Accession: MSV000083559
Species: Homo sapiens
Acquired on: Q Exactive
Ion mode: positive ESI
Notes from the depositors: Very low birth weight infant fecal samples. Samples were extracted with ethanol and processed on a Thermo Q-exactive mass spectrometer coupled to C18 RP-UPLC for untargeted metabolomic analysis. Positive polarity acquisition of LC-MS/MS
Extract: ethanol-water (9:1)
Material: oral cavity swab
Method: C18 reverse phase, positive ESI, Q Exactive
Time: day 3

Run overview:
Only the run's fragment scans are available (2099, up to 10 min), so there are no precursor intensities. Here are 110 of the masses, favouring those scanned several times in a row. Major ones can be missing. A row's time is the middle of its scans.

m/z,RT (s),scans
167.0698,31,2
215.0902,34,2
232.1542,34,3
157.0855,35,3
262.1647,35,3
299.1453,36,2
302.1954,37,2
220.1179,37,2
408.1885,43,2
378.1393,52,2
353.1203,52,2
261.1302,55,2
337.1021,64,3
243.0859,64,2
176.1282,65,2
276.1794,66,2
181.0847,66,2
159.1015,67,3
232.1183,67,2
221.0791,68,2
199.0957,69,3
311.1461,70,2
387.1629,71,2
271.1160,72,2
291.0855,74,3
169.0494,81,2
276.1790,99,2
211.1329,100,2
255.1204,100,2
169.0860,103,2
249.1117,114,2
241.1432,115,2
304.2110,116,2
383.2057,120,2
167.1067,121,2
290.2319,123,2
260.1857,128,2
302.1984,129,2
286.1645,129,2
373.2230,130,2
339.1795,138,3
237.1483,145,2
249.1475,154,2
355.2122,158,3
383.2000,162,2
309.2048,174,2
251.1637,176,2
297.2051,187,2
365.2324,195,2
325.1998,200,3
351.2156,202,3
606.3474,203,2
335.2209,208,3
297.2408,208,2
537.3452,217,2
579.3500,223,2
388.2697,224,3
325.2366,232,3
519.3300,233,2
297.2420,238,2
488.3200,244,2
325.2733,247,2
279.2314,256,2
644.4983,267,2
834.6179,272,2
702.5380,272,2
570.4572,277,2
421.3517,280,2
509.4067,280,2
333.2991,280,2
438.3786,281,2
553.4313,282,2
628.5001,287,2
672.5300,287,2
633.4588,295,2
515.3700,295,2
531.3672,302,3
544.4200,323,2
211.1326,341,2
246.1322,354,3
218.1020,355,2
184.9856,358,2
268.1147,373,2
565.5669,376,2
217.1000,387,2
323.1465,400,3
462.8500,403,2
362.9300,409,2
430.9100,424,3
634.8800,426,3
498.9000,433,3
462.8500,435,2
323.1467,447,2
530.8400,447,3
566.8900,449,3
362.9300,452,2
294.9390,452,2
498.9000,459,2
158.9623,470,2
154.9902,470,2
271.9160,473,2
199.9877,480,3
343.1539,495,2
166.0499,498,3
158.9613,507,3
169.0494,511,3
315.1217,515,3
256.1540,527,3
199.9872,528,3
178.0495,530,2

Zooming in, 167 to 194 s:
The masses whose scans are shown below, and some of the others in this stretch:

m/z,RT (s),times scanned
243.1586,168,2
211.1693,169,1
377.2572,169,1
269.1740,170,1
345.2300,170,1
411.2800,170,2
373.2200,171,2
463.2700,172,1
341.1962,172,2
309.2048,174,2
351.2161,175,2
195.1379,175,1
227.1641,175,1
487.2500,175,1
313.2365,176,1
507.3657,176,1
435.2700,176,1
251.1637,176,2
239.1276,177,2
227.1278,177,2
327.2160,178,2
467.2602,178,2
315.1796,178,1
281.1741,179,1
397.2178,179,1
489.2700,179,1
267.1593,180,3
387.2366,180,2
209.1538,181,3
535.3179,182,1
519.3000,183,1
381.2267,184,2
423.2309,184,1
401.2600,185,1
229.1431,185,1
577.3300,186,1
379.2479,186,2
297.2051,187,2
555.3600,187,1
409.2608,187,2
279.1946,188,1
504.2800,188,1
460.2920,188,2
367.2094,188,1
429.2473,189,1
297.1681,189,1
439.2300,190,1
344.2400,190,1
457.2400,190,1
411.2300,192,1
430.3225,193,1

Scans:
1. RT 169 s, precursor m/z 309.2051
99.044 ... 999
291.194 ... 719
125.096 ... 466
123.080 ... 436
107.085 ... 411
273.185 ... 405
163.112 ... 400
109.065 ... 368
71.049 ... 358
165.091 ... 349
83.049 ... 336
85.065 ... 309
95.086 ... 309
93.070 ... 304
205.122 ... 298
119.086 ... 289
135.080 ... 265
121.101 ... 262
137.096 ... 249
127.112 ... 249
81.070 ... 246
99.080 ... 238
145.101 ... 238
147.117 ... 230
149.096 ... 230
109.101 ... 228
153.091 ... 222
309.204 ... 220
The ion is C18H29O4+.
Peak assignments:
71.049 = C4H7O+
81.070 = C6H9+
83.049 = C5H7O+
85.065 = C5H9O+
93.070 = C7H9+
95.086 = C7H11+
99.044 = C5H7O2+
99.080 = C6H11O+
107.085 = C8H11+
109.065 = C7H9O+
109.101 = C8H13+
119.086 = C9H11+
127.112 = C8H15O+
145.101 = C11H13+
147.117 = C11H15+
163.112 = C11H15O+
165.091 = C10H13O2+
205.122 = C13H17O2+
273.185 = C18H25O2+
291.194 = C18H27O3+
309.204 = C18H29O4+ precursor

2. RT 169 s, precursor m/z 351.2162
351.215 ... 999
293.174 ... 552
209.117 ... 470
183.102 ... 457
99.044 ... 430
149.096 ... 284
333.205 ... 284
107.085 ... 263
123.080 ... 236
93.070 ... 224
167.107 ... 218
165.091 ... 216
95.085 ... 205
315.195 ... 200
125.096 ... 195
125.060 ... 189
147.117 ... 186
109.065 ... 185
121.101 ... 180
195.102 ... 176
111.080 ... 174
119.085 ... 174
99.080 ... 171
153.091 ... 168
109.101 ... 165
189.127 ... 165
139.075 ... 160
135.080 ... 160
The ion is C20H31O5+.
Peak assignments:
93.070 = C7H9+
95.085 = C7H11+
99.044 = C5H7O2+
99.080 = C6H11O+
107.085 = C8H11+
109.065 = C7H9O+
109.101 = C8H13+
111.080 = C7H11O+
119.085 = C9H11+
125.060 = C7H9O2+
139.075 = C8H11O2+
147.117 = C11H15+
165.091 = C10H13O2+
167.107 = C10H15O2+
183.102 = C10H15O3+
189.127 = C13H17O+
195.102 = C11H15O3+
209.117 = C12H17O3+
293.174 = C17H25O4+
315.195 = C20H27O3+
333.205 = C20H29O4+
351.215 = C20H31O5+ precursor

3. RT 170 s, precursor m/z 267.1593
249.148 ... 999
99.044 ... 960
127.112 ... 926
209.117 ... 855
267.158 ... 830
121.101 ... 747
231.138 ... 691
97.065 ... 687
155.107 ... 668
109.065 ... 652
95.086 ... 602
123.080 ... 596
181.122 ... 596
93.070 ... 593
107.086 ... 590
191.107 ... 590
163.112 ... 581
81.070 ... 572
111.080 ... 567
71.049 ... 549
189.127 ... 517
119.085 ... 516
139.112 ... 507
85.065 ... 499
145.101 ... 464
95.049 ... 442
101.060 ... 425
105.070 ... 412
The ion is C15H23O4+.
Peak assignments:
71.049 = C4H7O+
81.070 = C6H9+
85.065 = C5H9O+
93.070 = C7H9+
95.049 = C6H7O+
95.086 = C7H11+
97.065 = C6H9O+
99.044 = C5H7O2+
101.060 = C5H9O2+
105.070 = C8H9+
107.086 = C8H11+
109.065 = C7H9O+
111.080 = C7H11O+
119.085 = C9H11+
127.112 = C8H15O+
139.112 = C9H15O+
145.101 = C11H13+
155.107 = C9H15O2+
163.112 = C11H15O+
181.122 = C11H17O2+
189.127 = C13H17O+
191.107 = C12H15O2+
209.117 = C12H17O3+
231.138 = C15H19O2+
249.148 = C15H21O3+
267.158 = C15H23O4+ precursor

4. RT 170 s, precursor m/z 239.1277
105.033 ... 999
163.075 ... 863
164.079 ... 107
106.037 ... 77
Ion C13H19O4+, likely [M+H]+ of C13H18O4; structure open. Likely class: Benzene and substituted derivatives.
Peak assignments:
105.033 = C7H5O+
163.075 = C10H11O2+

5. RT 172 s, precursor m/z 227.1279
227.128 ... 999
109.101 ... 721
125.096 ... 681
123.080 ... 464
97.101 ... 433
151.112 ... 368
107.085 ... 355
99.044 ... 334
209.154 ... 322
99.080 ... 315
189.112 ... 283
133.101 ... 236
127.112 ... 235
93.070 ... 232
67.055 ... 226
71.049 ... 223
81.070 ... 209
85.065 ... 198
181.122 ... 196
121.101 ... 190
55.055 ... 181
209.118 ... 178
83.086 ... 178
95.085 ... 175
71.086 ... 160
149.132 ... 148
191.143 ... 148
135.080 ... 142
The ion is C12H19O4+.
Peak assignments:
55.055 = C4H7+
67.055 = C5H7+
71.049 = C4H7O+
71.086 = C5H11+
81.070 = C6H9+
83.086 = C6H11+
85.065 = C5H9O+
93.070 = C7H9+
95.085 = C7H11+
97.101 = C7H13+
99.044 = C5H7O2+
99.080 = C6H11O+
107.085 = C8H11+
109.101 = C8H13+
127.112 = C8H15O+
149.132 = C11H17+
151.112 = C10H15O+
181.122 = C11H17O2+
189.112 = C9H17O4+
209.118 = C12H17O3+
227.128 = C12H19O4+ precursor

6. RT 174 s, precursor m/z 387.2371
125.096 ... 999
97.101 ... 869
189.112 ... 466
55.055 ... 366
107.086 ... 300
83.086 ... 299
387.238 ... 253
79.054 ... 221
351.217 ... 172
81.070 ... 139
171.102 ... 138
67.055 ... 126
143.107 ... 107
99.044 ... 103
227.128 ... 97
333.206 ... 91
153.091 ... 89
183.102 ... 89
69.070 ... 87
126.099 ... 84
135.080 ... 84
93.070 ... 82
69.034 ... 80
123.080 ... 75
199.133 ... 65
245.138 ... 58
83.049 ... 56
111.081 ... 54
The ion is C20H35O7+.
Peak assignments:
55.055 = C4H7+
67.055 = C5H7+
69.034 = C4H5O+
69.070 = C5H9+
79.054 = C6H7+
81.070 = C6H9+
83.049 = C5H7O+
83.086 = C6H11+
93.070 = C7H9+
97.101 = C7H13+
99.044 = C5H7O2+
107.086 = C8H11+
111.081 = C7H11O+
143.107 = C8H15O2+
171.102 = C9H15O3+
183.102 = C10H15O3+
189.112 = C9H17O4+
199.133 = C11H19O3+
227.128 = C12H19O4+
245.138 = C12H21O5+
333.206 = C20H29O4+
351.217 = C20H31O5+
387.238 = C20H35O7+ precursor

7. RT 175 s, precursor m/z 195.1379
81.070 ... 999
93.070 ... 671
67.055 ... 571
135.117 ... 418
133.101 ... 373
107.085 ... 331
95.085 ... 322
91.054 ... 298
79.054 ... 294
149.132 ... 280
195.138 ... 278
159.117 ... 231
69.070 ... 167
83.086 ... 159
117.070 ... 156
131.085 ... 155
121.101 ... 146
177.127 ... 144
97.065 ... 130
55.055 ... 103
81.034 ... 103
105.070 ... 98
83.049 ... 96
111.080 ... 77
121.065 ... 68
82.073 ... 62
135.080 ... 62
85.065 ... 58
The ion is C12H19O2+.
Peak assignments:
55.055 = C4H7+
67.055 = C5H7+
69.070 = C5H9+
79.054 = C6H7+
81.034 = C5H5O+
81.070 = C6H9+
83.049 = C5H7O+
83.086 = C6H11+
85.065 = C5H9O+
91.054 = C7H7+
93.070 = C7H9+
95.085 = C7H11+
97.065 = C6H9O+
105.070 = C8H9+
107.085 = C8H11+
111.080 = C7H11O+
117.070 = C9H9+
121.065 = C8H9O+
131.085 = C10H11+
135.117 = C10H15+
149.132 = C11H17+
159.117 = C12H15+
177.127 = C12H17O+
195.138 = C12H19O2+ precursor

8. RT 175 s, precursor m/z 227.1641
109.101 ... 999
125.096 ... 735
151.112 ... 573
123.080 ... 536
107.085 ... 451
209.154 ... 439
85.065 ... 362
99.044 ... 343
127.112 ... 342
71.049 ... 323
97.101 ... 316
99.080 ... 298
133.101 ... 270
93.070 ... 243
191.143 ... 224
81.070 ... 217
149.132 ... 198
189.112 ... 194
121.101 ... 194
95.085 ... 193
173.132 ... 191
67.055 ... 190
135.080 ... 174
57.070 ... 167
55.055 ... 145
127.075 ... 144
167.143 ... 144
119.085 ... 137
Ion C13H23O3+, likely [M+H]+ of C13H22O3; structure open.
Peak assignments:
55.055 = C4H7+
57.070 = C4H9+
67.055 = C5H7+
71.049 = C4H7O+
81.070 = C6H9+
85.065 = C5H9O+
93.070 = C7H9+
95.085 = C7H11+
97.101 = C7H13+
99.044 = C5H7O2+
99.080 = C6H11O+
107.085 = C8H11+
109.101 = C8H13+
119.085 = C9H11+
127.075 = C7H11O2+
127.112 = C8H15O+
149.132 = C11H17+
151.112 = C10H15O+
167.143 = C11H19O+
173.132 = C13H17+
191.143 = C13H19O+
209.154 = C13H21O2+

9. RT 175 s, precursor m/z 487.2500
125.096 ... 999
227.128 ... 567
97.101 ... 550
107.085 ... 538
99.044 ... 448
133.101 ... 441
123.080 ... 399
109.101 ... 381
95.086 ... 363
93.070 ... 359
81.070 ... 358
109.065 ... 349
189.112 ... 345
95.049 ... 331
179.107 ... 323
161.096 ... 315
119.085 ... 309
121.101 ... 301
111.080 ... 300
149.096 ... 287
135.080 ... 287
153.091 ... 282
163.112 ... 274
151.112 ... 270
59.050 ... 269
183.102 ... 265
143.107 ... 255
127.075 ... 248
Tentative composition C24H39O10+.
Peak assignments:
59.050 = C3H7O+
81.070 = C6H9+
93.070 = C7H9+
95.049 = C6H7O+
95.086 = C7H11+
97.101 = C7H13+
99.044 = C5H7O2+
107.085 = C8H11+
109.065 = C7H9O+
109.101 = C8H13+
111.080 = C7H11O+
119.085 = C9H11+
127.075 = C7H11O2+
143.107 = C8H15O2+
151.112 = C10H15O+
161.096 = C11H13O+
163.112 = C11H15O+
179.107 = C11H15O2+
183.102 = C10H15O3+
189.112 = C9H17O4+
227.128 = C12H19O4+

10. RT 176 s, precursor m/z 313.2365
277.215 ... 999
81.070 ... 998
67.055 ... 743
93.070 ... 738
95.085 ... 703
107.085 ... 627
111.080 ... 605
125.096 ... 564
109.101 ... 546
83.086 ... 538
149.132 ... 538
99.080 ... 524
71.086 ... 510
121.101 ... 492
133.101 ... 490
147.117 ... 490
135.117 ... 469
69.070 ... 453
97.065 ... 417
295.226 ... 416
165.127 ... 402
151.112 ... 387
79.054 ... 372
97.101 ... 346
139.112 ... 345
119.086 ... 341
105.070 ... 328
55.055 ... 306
The ion is C18H33O4+.
Peak assignments:
55.055 = C4H7+
67.055 = C5H7+
69.070 = C5H9+
71.086 = C5H11+
79.054 = C6H7+
81.070 = C6H9+
83.086 = C6H11+
93.070 = C7H9+
95.085 = C7H11+
97.065 = C6H9O+
97.101 = C7H13+
99.080 = C6H11O+
105.070 = C8H9+
107.085 = C8H11+
109.101 = C8H13+
111.080 = C7H11O+
119.086 = C9H11+
135.117 = C10H15+
139.112 = C9H15O+
147.117 = C11H15+
149.132 = C11H17+
151.112 = C10H15O+
165.127 = C11H17O+
277.215 = C18H29O2+
295.226 = C18H31O3+

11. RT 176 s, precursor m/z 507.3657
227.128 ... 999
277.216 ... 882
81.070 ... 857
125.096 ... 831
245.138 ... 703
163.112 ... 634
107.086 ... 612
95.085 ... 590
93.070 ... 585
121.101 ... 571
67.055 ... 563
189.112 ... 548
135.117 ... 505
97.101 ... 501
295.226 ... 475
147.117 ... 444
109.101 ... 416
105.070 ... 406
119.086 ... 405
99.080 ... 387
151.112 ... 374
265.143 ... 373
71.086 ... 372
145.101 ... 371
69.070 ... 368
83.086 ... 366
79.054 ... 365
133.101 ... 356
The ion is C30H51O6+.
Peak assignments:
67.055 = C5H7+
69.070 = C5H9+
71.086 = C5H11+
79.054 = C6H7+
81.070 = C6H9+
83.086 = C6H11+
93.070 = C7H9+
95.085 = C7H11+
97.101 = C7H13+
99.080 = C6H11O+
105.070 = C8H9+
107.086 = C8H11+
109.101 = C8H13+
119.086 = C9H11+
135.117 = C10H15+
145.101 = C11H13+
147.117 = C11H15+
151.112 = C10H15O+
163.112 = C11H15O+
189.112 = C9H17O4+
227.128 = C12H19O4+
245.138 = C12H21O5+
265.143 = C15H21O4+
277.216 = C18H29O2+
295.226 = C18H31O3+

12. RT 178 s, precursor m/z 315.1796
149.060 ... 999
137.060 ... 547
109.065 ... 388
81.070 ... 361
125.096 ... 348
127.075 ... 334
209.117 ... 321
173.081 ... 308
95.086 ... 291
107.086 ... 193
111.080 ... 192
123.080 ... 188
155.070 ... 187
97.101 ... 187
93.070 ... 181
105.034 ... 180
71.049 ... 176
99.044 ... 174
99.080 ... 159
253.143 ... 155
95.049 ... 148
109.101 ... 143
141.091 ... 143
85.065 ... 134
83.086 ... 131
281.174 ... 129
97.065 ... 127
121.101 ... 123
Ranked ion formulas (unconfirmed): C16H27O6+, score 0.63. If C16H27O6+: fragment formulas: 253.143 C14H21O4+, 209.117 C12H17O3+, 173.081 C8H13O4+, 155.070 C8H11O3+, 149.060 C9H9O2+, 141.091 C8H13O2+, 137.060 C8H9O2+, 127.075 C7H11O2+, 111.080 C7H11O+, 109.101 C8H13+, 109.065 C7H9O+, 107.086 C8H11+, 105.034 C7H5O+, 99.080 C6H11O+, 99.044 C5H7O2+, 97.101 C7H13+, 97.065 C6H9O+, 95.086 C7H11+, 95.049 C6H7O+, 93.070 C7H9+, 85.065 C5H9O+, 83.086 C6H11+, 81.070 C6H9+, 71.049 C4H7O+.

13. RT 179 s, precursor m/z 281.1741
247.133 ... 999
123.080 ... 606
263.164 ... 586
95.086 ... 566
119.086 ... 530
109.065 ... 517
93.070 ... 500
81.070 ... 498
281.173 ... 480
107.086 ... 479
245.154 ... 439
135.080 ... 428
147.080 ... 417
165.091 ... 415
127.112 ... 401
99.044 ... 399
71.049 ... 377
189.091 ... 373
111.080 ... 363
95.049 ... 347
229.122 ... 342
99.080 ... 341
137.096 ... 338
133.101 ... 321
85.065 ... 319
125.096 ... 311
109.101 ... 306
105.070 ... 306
The ion is C16H25O4+.
Peak assignments:
71.049 = C4H7O+
81.070 = C6H9+
85.065 = C5H9O+
93.070 = C7H9+
95.049 = C6H7O+
95.086 = C7H11+
99.044 = C5H7O2+
99.080 = C6H11O+
105.070 = C8H9+
107.086 = C8H11+
109.065 = C7H9O+
109.101 = C8H13+
111.080 = C7H11O+
119.086 = C9H11+
127.112 = C8H15O+
147.080 = C10H11O+
165.091 = C10H13O2+
229.122 = C15H17O2+
245.154 = C16H21O2+
247.133 = C15H19O3+
263.164 = C16H23O3+
281.173 = C16H25O4+ precursor

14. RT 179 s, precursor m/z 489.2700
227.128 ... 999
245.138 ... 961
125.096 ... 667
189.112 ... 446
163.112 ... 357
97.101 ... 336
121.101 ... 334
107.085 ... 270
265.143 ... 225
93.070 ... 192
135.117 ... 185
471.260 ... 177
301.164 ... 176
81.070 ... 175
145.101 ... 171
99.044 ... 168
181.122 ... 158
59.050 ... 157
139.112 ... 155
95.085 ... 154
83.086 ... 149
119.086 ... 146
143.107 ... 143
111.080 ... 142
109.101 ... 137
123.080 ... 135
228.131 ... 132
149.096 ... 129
The ion is C24H41O10+.
Peak assignments:
59.050 = C3H7O+
81.070 = C6H9+
83.086 = C6H11+
93.070 = C7H9+
95.085 = C7H11+
97.101 = C7H13+
99.044 = C5H7O2+
107.085 = C8H11+
109.101 = C8H13+
111.080 = C7H11O+
119.086 = C9H11+
135.117 = C10H15+
139.112 = C9H15O+
143.107 = C8H15O2+
145.101 = C11H13+
163.112 = C11H15O+
181.122 = C11H17O2+
189.112 = C9H17O4+
227.128 = C12H19O4+
245.138 = C12H21O5+
265.143 = C15H21O4+
301.164 = C15H25O6+
471.260 = C24H39O9+

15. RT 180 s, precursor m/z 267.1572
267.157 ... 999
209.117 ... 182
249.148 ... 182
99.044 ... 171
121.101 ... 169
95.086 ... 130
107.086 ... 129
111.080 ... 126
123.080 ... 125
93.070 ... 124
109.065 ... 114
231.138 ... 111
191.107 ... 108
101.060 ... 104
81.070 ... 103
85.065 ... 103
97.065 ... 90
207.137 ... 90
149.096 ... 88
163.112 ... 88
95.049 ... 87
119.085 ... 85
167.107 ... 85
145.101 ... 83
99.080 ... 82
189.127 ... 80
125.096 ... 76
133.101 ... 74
The ion is C15H23O4+.
Peak assignments:
81.070 = C6H9+
85.065 = C5H9O+
93.070 = C7H9+
95.049 = C6H7O+
95.086 = C7H11+
97.065 = C6H9O+
99.044 = C5H7O2+
99.080 = C6H11O+
101.060 = C5H9O2+
107.086 = C8H11+
109.065 = C7H9O+
111.080 = C7H11O+
119.085 = C9H11+
145.101 = C11H13+
163.112 = C11H15O+
167.107 = C10H15O2+
189.127 = C13H17O+
191.107 = C12H15O2+
207.137 = C13H19O2+
209.117 = C12H17O3+
231.138 = C15H19O2+
249.148 = C15H21O3+
267.157 = C15H23O4+ precursor

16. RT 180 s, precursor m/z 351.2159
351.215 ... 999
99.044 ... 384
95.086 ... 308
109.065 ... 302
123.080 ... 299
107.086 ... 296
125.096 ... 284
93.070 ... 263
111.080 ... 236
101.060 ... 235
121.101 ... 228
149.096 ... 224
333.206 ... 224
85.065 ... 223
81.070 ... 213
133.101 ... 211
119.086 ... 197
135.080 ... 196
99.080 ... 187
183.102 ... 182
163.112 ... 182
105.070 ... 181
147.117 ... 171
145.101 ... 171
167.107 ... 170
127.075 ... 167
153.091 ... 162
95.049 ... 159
Ion C20H31O5+, likely [M+H]+ of C20H30O5; structure open.
Peak assignments:
81.070 = C6H9+
85.065 = C5H9O+
93.070 = C7H9+
95.049 = C6H7O+
95.086 = C7H11+
99.044 = C5H7O2+
99.080 = C6H11O+
101.060 = C5H9O2+
105.070 = C8H9+
107.086 = C8H11+
109.065 = C7H9O+
111.080 = C7H11O+
119.086 = C9H11+
127.075 = C7H11O2+
145.101 = C11H13+
147.117 = C11H15+
163.112 = C11H15O+
167.107 = C10H15O2+
183.102 = C10H15O3+
333.206 = C20H29O4+
351.215 = C20H31O5+ precursor

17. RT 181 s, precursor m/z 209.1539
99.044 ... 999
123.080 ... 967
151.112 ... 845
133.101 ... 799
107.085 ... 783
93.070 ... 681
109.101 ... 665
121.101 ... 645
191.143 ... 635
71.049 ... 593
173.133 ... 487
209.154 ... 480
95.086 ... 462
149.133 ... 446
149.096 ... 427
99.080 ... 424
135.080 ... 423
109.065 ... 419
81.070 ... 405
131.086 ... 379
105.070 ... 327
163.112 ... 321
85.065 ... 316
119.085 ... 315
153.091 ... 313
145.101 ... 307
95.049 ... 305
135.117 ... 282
The ion is C13H21O2+.
Peak assignments:
71.049 = C4H7O+
81.070 = C6H9+
85.065 = C5H9O+
93.070 = C7H9+
95.049 = C6H7O+
95.086 = C7H11+
99.044 = C5H7O2+
99.080 = C6H11O+
105.070 = C8H9+
107.085 = C8H11+
109.065 = C7H9O+
109.101 = C8H13+
119.085 = C9H11+
131.086 = C10H11+
135.117 = C10H15+
145.101 = C11H13+
149.133 = C11H17+
151.112 = C10H15O+
163.112 = C11H15O+
173.133 = C13H17+
191.143 = C13H19O+
209.154 = C13H21O2+ precursor

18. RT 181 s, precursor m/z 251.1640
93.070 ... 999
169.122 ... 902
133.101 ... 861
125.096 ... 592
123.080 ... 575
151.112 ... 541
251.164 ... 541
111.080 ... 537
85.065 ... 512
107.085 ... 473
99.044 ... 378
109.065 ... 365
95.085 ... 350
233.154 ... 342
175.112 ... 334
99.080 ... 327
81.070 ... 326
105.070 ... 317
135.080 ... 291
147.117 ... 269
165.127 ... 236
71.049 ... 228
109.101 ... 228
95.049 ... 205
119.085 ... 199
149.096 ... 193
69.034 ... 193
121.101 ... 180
The ion is C15H23O3+.
Peak assignments:
69.034 = C4H5O+
71.049 = C4H7O+
81.070 = C6H9+
85.065 = C5H9O+
93.070 = C7H9+
95.049 = C6H7O+
95.085 = C7H11+
99.044 = C5H7O2+
99.080 = C6H11O+
105.070 = C8H9+
107.085 = C8H11+
109.065 = C7H9O+
109.101 = C8H13+
111.080 = C7H11O+
119.085 = C9H11+
147.117 = C11H15+
151.112 = C10H15O+
165.127 = C11H17O+
169.122 = C10H17O2+
175.112 = C12H15O+
233.154 = C15H21O2+
251.164 = C15H23O3+ precursor

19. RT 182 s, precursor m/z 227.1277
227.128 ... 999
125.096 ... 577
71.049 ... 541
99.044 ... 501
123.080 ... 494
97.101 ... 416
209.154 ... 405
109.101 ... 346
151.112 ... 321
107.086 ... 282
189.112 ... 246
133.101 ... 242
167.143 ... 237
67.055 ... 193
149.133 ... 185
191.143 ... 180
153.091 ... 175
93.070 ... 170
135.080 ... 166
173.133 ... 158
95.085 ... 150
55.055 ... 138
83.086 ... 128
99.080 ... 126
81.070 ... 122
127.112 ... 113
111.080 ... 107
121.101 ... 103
The ion is C12H19O4+. Possibly formed in the source.
Peak assignments:
55.055 = C4H7+
67.055 = C5H7+
71.049 = C4H7O+
81.070 = C6H9+
83.086 = C6H11+
93.070 = C7H9+
95.085 = C7H11+
97.101 = C7H13+
99.044 = C5H7O2+
99.080 = C6H11O+
107.086 = C8H11+
109.101 = C8H13+
111.080 = C7H11O+
127.112 = C8H15O+
149.133 = C11H17+
151.112 = C10H15O+
189.112 = C9H17O4+
227.128 = C12H19O4+ precursor

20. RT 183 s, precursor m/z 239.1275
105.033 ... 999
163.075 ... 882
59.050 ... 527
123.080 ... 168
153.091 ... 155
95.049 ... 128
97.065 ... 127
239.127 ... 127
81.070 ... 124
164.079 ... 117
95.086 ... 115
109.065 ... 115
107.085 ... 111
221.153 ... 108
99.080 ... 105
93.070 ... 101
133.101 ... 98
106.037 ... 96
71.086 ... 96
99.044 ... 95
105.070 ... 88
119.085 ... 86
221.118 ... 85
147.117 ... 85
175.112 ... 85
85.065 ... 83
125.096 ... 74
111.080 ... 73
Ion C13H19O4+, likely [M+H]+ of C13H18O4; structure open.
Candidates for C13H18O4 [M+H]+, with the chance of each:
0.10 1-(2-hydroxypropoxy)propan-2-yl benzoate, CC(O)COCC(C)OC(=O)c1ccccc1
0.90 something else
Peak assignments:
59.050 = C3H7O+
71.086 = C5H11+
81.070 = C6H9+
85.065 = C5H9O+
93.070 = C7H9+
95.049 = C6H7O+
95.086 = C7H11+
97.065 = C6H9O+
99.044 = C5H7O2+
99.080 = C6H11O+
105.033 = C7H5O+
105.070 = C8H9+
107.085 = C8H11+
109.065 = C7H9O+
111.080 = C7H11O+
119.085 = C9H11+
147.117 = C11H15+
163.075 = C10H11O2+
175.112 = C12H15O+
221.118 = C13H17O3+
239.127 = C13H19O4+ precursor

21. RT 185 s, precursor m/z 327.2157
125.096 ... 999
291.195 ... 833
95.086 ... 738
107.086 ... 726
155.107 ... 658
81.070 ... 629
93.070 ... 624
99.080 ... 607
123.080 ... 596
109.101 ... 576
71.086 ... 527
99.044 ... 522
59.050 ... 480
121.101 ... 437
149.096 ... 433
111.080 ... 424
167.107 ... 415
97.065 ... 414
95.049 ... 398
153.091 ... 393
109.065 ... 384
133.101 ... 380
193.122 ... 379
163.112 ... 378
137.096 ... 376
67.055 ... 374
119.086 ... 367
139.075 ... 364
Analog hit: FA 18:3;O2 | [M+H-H2O]+ | delta +34.0055 | +H2O2. 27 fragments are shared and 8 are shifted. That gives C18H31O5+. The scaffold is a hypothesis.
Peak assignments:
67.055 = C5H7+
81.070 = C6H9+
93.070 = C7H9+
95.049 = C6H7O+
95.086 = C7H11+
97.065 = C6H9O+
107.086 = C8H11+
109.065 = C7H9O+
109.101 = C8H13+
111.080 = C7H11O+
119.086 = C9H11+
139.075 = C8H11O2+
155.107 = C9H15O2+
163.112 = C11H15O+
167.107 = C10H15O2+
193.122 = C12H17O2+

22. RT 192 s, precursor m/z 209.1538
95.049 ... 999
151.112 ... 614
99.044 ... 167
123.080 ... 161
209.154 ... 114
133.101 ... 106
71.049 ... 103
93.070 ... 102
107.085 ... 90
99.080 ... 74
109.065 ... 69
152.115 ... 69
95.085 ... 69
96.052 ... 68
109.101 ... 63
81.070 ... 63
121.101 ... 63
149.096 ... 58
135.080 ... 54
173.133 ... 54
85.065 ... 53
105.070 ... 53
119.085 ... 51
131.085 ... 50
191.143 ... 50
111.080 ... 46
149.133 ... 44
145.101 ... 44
Ion C13H21O2+, likely [M+H]+ of C13H20O2; structure open.
Peak assignments:
71.049 = C4H7O+
81.070 = C6H9+
85.065 = C5H9O+
93.070 = C7H9+
95.049 = C6H7O+
95.085 = C7H11+
99.044 = C5H7O2+
99.080 = C6H11O+
105.070 = C8H9+
107.085 = C8H11+
109.065 = C7H9O+
109.101 = C8H13+
111.080 = C7H11O+
119.085 = C9H11+
131.085 = C10H11+
145.101 = C11H13+
149.133 = C11H17+
151.112 = C10H15O+
173.133 = C13H17+
191.143 = C13H19O+
209.154 = C13H21O2+ precursor

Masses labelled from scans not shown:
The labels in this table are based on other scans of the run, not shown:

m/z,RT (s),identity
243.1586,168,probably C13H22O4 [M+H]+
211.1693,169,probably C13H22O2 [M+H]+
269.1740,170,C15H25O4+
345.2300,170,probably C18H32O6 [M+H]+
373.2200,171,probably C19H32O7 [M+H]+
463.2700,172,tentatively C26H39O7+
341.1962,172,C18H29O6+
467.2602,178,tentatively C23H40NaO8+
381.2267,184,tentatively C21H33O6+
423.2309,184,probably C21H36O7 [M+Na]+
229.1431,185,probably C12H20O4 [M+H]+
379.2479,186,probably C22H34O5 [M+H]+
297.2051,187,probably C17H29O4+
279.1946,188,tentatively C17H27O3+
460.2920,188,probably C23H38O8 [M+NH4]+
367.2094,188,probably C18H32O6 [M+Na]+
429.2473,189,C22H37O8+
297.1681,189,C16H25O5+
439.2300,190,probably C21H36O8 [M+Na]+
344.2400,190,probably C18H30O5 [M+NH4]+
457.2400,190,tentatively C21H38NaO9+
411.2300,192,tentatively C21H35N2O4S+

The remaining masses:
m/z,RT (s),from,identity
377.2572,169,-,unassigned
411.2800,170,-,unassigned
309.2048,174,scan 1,C18H29O4+
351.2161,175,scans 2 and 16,probably C20H30O5 [M+H]+
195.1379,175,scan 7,C12H19O2+
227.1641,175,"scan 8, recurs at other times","probably C13H22O3 [M+H]+ (perhaps background, or a peak's tail)"
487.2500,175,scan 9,tentatively C24H39O10+
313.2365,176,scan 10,C18H33O4+
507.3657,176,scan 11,C30H51O6+
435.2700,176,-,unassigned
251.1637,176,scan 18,C15H23O3+
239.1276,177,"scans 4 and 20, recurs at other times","probably C13H18O4 [M+H]+ (perhaps background, or a peak's tail)"
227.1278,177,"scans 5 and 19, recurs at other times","C12H19O4+ (perhaps background, or a peak's tail)"
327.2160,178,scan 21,C18H31O5+
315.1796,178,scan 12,unassigned
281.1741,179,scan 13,C16H25O4+
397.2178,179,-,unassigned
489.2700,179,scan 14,C24H41O10+
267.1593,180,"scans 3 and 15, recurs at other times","C15H23O4+ (perhaps background, or a peak's tail)"
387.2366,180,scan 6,C20H35O7+
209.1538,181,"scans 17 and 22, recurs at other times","probably C13H20O2 [M+H]+ (perhaps background, or a peak's tail)"
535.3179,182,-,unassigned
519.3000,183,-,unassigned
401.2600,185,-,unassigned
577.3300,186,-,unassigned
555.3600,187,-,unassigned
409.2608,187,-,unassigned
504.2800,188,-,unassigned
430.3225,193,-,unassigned